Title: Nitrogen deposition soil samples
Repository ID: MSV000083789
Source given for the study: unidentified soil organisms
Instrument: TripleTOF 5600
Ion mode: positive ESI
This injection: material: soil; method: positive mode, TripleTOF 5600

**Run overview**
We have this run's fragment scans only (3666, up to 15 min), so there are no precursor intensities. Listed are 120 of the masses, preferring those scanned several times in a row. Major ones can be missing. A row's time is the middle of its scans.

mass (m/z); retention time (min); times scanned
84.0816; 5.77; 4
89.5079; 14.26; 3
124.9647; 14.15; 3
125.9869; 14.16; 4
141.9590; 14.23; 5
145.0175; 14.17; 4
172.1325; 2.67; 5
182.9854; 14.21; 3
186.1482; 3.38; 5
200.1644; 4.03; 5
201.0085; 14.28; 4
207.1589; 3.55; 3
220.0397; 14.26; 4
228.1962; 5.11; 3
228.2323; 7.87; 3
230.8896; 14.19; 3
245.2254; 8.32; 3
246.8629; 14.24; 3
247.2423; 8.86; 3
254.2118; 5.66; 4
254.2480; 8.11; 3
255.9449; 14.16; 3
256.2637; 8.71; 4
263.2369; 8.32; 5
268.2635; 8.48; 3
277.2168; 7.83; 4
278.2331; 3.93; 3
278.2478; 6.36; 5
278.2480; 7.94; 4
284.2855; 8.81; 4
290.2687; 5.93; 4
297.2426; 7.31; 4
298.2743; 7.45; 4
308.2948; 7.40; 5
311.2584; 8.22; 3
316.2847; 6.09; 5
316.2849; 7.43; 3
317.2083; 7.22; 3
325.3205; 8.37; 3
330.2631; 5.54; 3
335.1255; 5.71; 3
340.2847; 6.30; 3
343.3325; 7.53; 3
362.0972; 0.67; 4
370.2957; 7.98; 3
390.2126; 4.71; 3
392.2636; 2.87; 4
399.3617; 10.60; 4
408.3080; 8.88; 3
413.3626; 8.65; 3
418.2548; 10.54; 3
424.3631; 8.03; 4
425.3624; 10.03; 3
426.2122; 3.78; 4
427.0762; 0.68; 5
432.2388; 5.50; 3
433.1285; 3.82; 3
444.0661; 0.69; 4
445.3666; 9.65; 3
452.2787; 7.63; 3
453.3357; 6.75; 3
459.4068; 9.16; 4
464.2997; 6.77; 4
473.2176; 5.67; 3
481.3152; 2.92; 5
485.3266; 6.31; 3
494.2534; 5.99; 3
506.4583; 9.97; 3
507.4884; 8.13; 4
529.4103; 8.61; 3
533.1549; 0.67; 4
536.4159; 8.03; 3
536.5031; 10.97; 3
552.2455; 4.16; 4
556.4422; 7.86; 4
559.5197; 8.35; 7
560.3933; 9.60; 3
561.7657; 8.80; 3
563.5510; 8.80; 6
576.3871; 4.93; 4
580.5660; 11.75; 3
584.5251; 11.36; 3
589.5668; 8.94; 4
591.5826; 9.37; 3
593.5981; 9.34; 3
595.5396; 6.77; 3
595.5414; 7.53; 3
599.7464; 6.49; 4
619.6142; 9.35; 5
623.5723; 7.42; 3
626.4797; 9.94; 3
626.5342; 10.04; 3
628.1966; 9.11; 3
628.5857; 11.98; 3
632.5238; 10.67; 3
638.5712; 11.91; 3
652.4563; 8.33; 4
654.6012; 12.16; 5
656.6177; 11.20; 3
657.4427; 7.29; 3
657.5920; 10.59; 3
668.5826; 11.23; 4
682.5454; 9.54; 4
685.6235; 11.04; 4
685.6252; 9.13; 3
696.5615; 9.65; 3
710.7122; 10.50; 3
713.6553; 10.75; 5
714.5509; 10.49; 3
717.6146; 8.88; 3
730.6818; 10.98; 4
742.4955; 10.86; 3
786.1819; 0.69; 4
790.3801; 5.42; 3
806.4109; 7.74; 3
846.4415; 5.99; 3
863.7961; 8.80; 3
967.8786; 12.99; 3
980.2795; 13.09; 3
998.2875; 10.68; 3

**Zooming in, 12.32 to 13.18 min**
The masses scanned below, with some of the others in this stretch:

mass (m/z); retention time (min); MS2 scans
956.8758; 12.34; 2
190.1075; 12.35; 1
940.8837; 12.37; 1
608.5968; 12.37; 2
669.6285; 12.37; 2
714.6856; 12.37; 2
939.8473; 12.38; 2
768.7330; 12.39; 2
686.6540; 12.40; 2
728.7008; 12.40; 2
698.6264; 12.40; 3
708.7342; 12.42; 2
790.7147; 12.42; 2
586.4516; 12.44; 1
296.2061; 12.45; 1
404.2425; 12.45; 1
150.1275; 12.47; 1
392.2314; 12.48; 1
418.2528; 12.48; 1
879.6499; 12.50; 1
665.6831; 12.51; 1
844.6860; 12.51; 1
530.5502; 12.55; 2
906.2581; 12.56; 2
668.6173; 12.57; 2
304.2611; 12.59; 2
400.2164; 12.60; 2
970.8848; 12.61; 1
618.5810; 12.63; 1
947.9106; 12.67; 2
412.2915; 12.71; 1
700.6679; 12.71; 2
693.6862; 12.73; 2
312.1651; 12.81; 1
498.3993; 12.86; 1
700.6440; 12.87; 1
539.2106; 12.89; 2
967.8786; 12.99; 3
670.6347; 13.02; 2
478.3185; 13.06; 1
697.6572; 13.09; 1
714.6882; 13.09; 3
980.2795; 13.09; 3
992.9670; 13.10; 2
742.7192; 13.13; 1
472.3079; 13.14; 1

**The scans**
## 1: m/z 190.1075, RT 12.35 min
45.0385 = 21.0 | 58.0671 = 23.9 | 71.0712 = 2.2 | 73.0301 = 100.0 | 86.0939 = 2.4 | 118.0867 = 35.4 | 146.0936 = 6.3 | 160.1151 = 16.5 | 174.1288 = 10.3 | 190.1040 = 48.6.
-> Small ions: 118.0867 C5H12NO2+.

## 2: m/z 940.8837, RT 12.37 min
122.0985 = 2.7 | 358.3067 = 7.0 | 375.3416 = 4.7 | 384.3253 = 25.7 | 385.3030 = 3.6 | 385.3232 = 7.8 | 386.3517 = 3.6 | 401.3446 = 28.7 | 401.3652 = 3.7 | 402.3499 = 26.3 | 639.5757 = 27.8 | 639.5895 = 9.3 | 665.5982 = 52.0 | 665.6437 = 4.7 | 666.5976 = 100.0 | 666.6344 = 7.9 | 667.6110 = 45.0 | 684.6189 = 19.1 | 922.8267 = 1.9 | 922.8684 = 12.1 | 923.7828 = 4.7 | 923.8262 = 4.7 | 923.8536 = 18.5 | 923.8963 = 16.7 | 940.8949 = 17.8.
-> Mass differences fit NH3 to 923.8536, H2O to 922.8684.

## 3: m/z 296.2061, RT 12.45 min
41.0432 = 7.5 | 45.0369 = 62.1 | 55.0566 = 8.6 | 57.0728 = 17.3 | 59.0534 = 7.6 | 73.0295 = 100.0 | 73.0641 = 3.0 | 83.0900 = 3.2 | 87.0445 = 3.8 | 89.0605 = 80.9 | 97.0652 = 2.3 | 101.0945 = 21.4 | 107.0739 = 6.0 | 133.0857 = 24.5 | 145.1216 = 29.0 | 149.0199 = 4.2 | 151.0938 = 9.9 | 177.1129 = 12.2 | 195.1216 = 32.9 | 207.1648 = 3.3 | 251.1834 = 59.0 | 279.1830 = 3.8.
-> Ion C13H30NO6+, likely [M+NH4]+ of C13H26O6; structure open.
Assigned peaks: m/z 251.1834 C12H27O5+ (CH3NO lost); m/z 195.1216 C8H19O5+; m/z 177.1129 C8H17O4+; m/z 145.1216 C8H17O2+; m/z 133.0857 C6H13O3+; m/z 89.0605 C4H9O2+; m/z 73.0295 C3H5O2+
Possible structures for C13H26O6 [M+NH4]+ (probability): 0.22 CCCCOCCOCCOCCOCCOC=O (in silico); 0.78 other

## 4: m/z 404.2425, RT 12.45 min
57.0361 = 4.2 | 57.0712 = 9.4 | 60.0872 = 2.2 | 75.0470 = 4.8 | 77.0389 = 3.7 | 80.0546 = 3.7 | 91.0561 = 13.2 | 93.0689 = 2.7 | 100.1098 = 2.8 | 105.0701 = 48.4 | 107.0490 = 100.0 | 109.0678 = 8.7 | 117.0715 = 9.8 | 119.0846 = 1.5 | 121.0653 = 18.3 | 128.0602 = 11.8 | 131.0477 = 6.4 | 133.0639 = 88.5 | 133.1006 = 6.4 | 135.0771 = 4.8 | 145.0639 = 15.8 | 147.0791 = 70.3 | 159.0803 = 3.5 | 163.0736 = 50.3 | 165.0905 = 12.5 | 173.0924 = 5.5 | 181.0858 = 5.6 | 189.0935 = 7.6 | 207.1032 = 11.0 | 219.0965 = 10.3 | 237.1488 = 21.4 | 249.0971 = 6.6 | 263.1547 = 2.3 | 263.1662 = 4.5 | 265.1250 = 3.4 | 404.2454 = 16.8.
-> The ion is C23H34NO5+.
Assigned peaks: m/z 404.2454 C23H34NO5+ precursor; m/z 263.1662 C16H23O3+; m/z 237.1488 C14H21O3+; m/z 207.1032 C12H15O3+; m/z 181.0858 C10H13O3+; m/z 165.0905 C10H13O2+; m/z 145.0639 C10H9O+; m/z 133.1006 C10H13+; m/z 133.0639 C9H9O+; m/z 121.0653 C8H9O+; m/z 107.0490 C7H7O+; m/z 105.0701 C8H9+

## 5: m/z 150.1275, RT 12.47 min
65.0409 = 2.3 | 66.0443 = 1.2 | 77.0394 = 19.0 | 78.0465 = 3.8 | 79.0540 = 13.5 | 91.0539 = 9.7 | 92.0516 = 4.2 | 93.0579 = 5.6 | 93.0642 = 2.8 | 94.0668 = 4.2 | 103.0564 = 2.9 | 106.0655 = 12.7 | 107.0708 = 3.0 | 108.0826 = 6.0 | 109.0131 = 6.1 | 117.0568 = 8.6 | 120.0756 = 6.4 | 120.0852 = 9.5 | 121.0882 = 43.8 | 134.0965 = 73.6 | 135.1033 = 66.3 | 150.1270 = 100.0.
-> The ion is C10H16N+.
Assigned peaks: m/z 150.1270 C10H16N+ precursor; m/z 135.1033 C9H13N+•; m/z 134.0965 C9H12N+ (CH4 lost); m/z 121.0882 C8H11N+•; m/z 106.0655 C7H8N+ (C3H8 lost); m/z 91.0539 C7H7+ (C3H9N lost); m/z 79.0540 C6H7+ (C4H9N lost); m/z 77.0394 C6H5+ (C4H11N lost)

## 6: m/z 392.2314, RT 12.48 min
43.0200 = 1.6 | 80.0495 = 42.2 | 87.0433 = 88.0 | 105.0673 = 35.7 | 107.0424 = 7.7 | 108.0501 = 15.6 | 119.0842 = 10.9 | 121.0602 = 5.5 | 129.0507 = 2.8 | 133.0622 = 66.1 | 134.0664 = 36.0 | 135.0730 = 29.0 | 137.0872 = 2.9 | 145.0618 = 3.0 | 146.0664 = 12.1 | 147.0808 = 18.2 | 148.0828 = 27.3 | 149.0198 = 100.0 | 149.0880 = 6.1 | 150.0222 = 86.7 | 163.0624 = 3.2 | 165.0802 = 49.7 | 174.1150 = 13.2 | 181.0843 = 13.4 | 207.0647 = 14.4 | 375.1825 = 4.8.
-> Small ions: 87.0433 C4H7O2+, 80.0495 C5H6N+.

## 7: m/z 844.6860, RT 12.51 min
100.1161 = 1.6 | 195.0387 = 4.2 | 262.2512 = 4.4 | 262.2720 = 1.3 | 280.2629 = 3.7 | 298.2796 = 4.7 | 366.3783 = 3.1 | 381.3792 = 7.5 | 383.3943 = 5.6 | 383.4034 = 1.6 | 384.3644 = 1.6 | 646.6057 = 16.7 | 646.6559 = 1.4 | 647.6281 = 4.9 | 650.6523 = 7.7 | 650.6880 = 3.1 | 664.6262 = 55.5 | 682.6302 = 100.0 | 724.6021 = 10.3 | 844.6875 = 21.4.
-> Ion C48H94NO10+, likely [M+H]+ of C48H93NO10; structure open. Likely class: Sphingolipids.
Assigned peaks: m/z 844.6875 C48H94NO10+ precursor; m/z 724.6021 C47H80O5+•; m/z 682.6302 C42H84NO5+; m/z 664.6262 C42H82NO4+; m/z 646.6057 C46H78O+•; m/z 262.2512 C18H32N+

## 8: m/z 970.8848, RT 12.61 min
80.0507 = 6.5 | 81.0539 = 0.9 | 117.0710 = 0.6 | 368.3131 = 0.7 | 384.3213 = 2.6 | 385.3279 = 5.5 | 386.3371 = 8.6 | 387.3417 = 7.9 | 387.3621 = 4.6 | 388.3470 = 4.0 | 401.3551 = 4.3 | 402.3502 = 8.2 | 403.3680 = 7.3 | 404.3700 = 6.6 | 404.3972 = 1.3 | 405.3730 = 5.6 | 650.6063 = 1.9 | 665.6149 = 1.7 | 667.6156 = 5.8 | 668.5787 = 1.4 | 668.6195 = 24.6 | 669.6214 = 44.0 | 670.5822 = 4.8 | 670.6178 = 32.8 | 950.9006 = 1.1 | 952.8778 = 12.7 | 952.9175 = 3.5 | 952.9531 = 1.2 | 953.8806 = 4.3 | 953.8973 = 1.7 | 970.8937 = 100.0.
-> Mass differences fit H2O to 952.8778. Small ions: 80.0507 C5H6N+.

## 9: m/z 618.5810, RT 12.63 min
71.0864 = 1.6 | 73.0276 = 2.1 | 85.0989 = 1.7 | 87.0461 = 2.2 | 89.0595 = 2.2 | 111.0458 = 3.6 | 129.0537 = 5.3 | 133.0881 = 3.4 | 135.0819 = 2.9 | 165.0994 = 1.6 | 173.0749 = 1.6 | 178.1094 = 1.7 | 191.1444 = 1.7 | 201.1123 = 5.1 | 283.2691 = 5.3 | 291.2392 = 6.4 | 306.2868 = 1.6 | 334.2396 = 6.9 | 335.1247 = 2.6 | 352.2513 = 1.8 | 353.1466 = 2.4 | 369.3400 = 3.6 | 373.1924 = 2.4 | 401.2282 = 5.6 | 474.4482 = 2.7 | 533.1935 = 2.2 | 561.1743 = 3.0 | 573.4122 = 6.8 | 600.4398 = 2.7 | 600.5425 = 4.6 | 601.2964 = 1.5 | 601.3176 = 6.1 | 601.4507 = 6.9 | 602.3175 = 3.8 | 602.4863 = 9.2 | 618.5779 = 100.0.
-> Small ions: 89.0595 C4H9O2+, 73.0276 C3H5O2+, 71.0864 C5H11+. Commonly read as 89.0595 (polyethylene glycol unit), though other structures fit.

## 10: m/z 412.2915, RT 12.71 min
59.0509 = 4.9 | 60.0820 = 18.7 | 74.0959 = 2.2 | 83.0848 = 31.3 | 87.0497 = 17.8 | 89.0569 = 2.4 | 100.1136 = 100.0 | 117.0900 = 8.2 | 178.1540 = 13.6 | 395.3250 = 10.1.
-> Small ions: 83.0848 C6H11+, 60.0820 C3H10N+.

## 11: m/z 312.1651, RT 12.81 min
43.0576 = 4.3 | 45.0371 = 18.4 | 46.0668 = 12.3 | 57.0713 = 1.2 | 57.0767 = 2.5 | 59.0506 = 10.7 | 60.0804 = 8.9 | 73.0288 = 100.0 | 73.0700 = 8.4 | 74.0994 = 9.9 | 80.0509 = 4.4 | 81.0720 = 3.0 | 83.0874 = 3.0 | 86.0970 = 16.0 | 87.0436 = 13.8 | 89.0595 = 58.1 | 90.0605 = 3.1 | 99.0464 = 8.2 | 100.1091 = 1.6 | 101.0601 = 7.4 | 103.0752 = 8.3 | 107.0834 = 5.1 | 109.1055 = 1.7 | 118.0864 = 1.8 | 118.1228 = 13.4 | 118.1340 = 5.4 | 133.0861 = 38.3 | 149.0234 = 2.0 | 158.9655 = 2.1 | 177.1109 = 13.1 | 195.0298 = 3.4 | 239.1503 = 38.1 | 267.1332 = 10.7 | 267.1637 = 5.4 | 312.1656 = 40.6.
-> The ion is C12H26NO8+. Likely class: Carboxylic acids and derivatives.
Assigned peaks: m/z 312.1656 C12H26NO8+ precursor; m/z 239.1503 C10H23O6+ (C2H3NO2 lost); m/z 177.1109 C8H17O4+; m/z 133.0861 C6H13O3+; m/z 103.0752 C5H11O2+; m/z 101.0601 C5H9O2+; m/z 89.0595 C4H9O2+; m/z 87.0436 C4H7O2+; m/z 73.0288 C3H5O2+
Possible structures for C12H22O8 [M+NH4]+ (probability): 0.18 O=COCCOCCOCCOCCOCCOC=O (in silico); 0.82 other

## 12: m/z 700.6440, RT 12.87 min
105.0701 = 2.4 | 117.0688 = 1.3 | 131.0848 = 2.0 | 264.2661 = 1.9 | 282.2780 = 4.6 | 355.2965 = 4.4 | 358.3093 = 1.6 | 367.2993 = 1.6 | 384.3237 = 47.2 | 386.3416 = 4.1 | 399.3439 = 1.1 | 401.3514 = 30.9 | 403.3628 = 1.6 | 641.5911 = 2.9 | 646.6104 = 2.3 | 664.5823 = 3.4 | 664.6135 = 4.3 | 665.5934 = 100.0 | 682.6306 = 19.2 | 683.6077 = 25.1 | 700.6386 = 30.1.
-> The ion is best explained as C42H86NO6+.
Assigned peaks: m/z 700.6386 C42H86NO6+ precursor; m/z 682.6306 C42H84NO5+ (H2O lost); m/z 282.2780 C18H36NO+

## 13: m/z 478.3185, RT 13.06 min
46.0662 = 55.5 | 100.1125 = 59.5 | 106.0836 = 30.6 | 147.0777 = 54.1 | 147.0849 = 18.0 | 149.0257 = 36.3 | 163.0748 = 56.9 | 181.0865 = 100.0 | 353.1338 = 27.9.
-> Small ions: 100.1125 C6H14N+, 46.0662 C2H8N+.

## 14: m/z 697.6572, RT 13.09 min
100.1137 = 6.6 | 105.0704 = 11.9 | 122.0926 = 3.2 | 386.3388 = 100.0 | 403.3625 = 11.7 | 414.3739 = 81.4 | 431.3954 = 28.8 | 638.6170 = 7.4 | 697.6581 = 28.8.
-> Ion C46H85N2O2+, likely [M+H]+ of C46H84N2O2; structure open. This scan alone may not settle the call.
Assigned peaks: m/z 697.6581 C46H85N2O2+ precursor; m/z 414.3739 C28H48NO+; m/z 386.3388 C26H44NO+; m/z 105.0704 C8H9+
Possible structures for C46H84N2O2 [M+H]+ (probability): 0.12 CCCCCCCCCCCCCCCCCCCC(=O)NCc1cccc(CNC(=O)CCCCCCCCCCCCCCCCC)c1 (in silico); 0.88 other

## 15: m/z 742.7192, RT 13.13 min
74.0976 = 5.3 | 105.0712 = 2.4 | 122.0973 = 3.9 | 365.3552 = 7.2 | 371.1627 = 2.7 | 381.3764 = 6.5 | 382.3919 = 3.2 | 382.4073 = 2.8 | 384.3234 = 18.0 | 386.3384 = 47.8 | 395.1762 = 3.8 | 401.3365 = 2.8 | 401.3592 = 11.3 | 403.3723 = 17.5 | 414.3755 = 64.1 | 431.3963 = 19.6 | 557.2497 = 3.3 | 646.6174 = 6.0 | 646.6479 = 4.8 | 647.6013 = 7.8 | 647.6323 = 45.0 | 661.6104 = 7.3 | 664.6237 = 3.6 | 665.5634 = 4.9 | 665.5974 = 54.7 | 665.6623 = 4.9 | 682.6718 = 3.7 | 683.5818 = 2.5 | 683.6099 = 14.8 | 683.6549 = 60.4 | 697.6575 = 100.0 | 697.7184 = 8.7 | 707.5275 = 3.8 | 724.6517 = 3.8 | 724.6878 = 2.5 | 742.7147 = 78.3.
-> Mass differences fit C2H7N to 697.6575. Ranked ion formulas (unconfirmed): C48H92N3O2+, score 0.55. If C48H92N3O2+: assigned ions: 697.6575 C46H85N2O2+, 665.6623 C47H85O+, 646.6479 C43H84NO2+, 431.3963 C28H51N2O+, 414.3755 C28H48NO+, 384.3234 C26H42NO+, 365.3552 C23H45N2O+, 74.0976 C4H12N+.

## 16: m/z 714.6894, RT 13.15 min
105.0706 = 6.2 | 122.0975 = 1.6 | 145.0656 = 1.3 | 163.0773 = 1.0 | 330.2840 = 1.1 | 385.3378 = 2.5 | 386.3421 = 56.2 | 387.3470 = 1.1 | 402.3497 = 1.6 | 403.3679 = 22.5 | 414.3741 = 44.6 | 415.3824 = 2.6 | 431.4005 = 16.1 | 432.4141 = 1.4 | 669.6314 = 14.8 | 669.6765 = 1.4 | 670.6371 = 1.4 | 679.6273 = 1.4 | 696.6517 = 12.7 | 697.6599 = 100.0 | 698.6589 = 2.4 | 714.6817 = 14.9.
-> Elutes with scan 14, and together they fit one molecule, C46H84N2O2, as [M+H]+ there and [M+NH4]+ here. The ion is then C46H88N3O2+.
Assigned peaks: m/z 714.6817 C46H88N3O2+ precursor; m/z 697.6599 C46H85N2O2+ (NH3 lost); m/z 696.6517 C46H84N2O2+•; m/z 669.6314 C44H81N2O2+ (C2H7N lost); m/z 431.4005 C28H51N2O+; m/z 414.3741 C28H48NO+; m/z 403.3679 C26H47N2O+; m/z 386.3421 C26H44NO+; m/z 105.0706 C8H9+
Possible structures for C46H84N2O2 [M+NH4]+ (probability): 0.16 CCCCCCCCCCCCCCCCCCCC(=O)NCc1cccc(CNC(=O)CCCCCCCCCCCCCCCCC)c1 (in silico); 0.84 other

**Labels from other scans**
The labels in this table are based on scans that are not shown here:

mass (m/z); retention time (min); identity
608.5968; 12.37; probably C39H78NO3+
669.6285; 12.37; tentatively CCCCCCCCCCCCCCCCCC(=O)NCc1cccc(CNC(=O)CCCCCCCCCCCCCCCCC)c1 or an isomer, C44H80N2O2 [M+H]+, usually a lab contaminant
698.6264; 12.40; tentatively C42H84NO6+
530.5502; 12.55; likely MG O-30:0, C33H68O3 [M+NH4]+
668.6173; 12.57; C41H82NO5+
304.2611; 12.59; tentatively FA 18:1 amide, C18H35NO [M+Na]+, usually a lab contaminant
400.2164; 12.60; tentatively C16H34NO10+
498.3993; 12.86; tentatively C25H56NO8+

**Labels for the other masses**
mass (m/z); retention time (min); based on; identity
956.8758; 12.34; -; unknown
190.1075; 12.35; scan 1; unknown
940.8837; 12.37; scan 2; unknown
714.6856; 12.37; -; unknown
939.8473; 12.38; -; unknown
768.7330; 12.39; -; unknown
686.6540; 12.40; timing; probably [M+NH4]+ of the molecule that gives 669.6285 (C44H80N2O2), usually a lab contaminant
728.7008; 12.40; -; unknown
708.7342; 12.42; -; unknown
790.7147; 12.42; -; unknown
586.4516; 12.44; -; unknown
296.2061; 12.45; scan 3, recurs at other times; probably C13H26O6 [M+NH4]+ (perhaps background, or a peak's tail)
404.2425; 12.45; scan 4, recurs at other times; C23H34NO5+ (perhaps background, or a peak's tail)
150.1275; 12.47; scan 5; C10H16N+
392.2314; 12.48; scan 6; unknown
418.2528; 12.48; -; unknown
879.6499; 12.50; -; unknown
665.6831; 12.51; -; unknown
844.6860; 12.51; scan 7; probably C48H93NO10 [M+H]+
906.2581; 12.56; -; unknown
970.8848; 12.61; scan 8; unknown
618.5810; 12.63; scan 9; unknown
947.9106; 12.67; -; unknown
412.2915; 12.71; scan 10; unknown
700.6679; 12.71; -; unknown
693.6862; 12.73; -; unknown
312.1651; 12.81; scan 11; C12H26NO8+
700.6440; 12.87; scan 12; C42H86NO6+
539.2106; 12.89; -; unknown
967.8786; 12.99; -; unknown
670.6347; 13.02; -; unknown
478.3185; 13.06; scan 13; unknown
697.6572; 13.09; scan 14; probably C46H84N2O2 [M+H]+
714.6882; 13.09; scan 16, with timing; probably [M+NH4]+ of the molecule that gives 697.6572 (C46H84N2O2)
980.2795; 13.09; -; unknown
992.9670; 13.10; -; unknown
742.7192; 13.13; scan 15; unknown
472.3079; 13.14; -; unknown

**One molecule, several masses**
- At 12.37 min, 2 masses probably come from one molecule, tentatively CCCCCCCCCCCCCCCCCC(=O)NCc1cccc(CNC(=O)CCCCCCCCCCCCCCCCC)c1 or an isomer (C44H80N2O2), usually a lab contaminant: 669.6285 [M+H]+ and 686.6540 [M+NH4]+.
- At 13.09 min, 2 masses probably come from one molecule, C46H84N2O2: 697.6572 [M+H]+ and 714.6882 [M+NH4]+.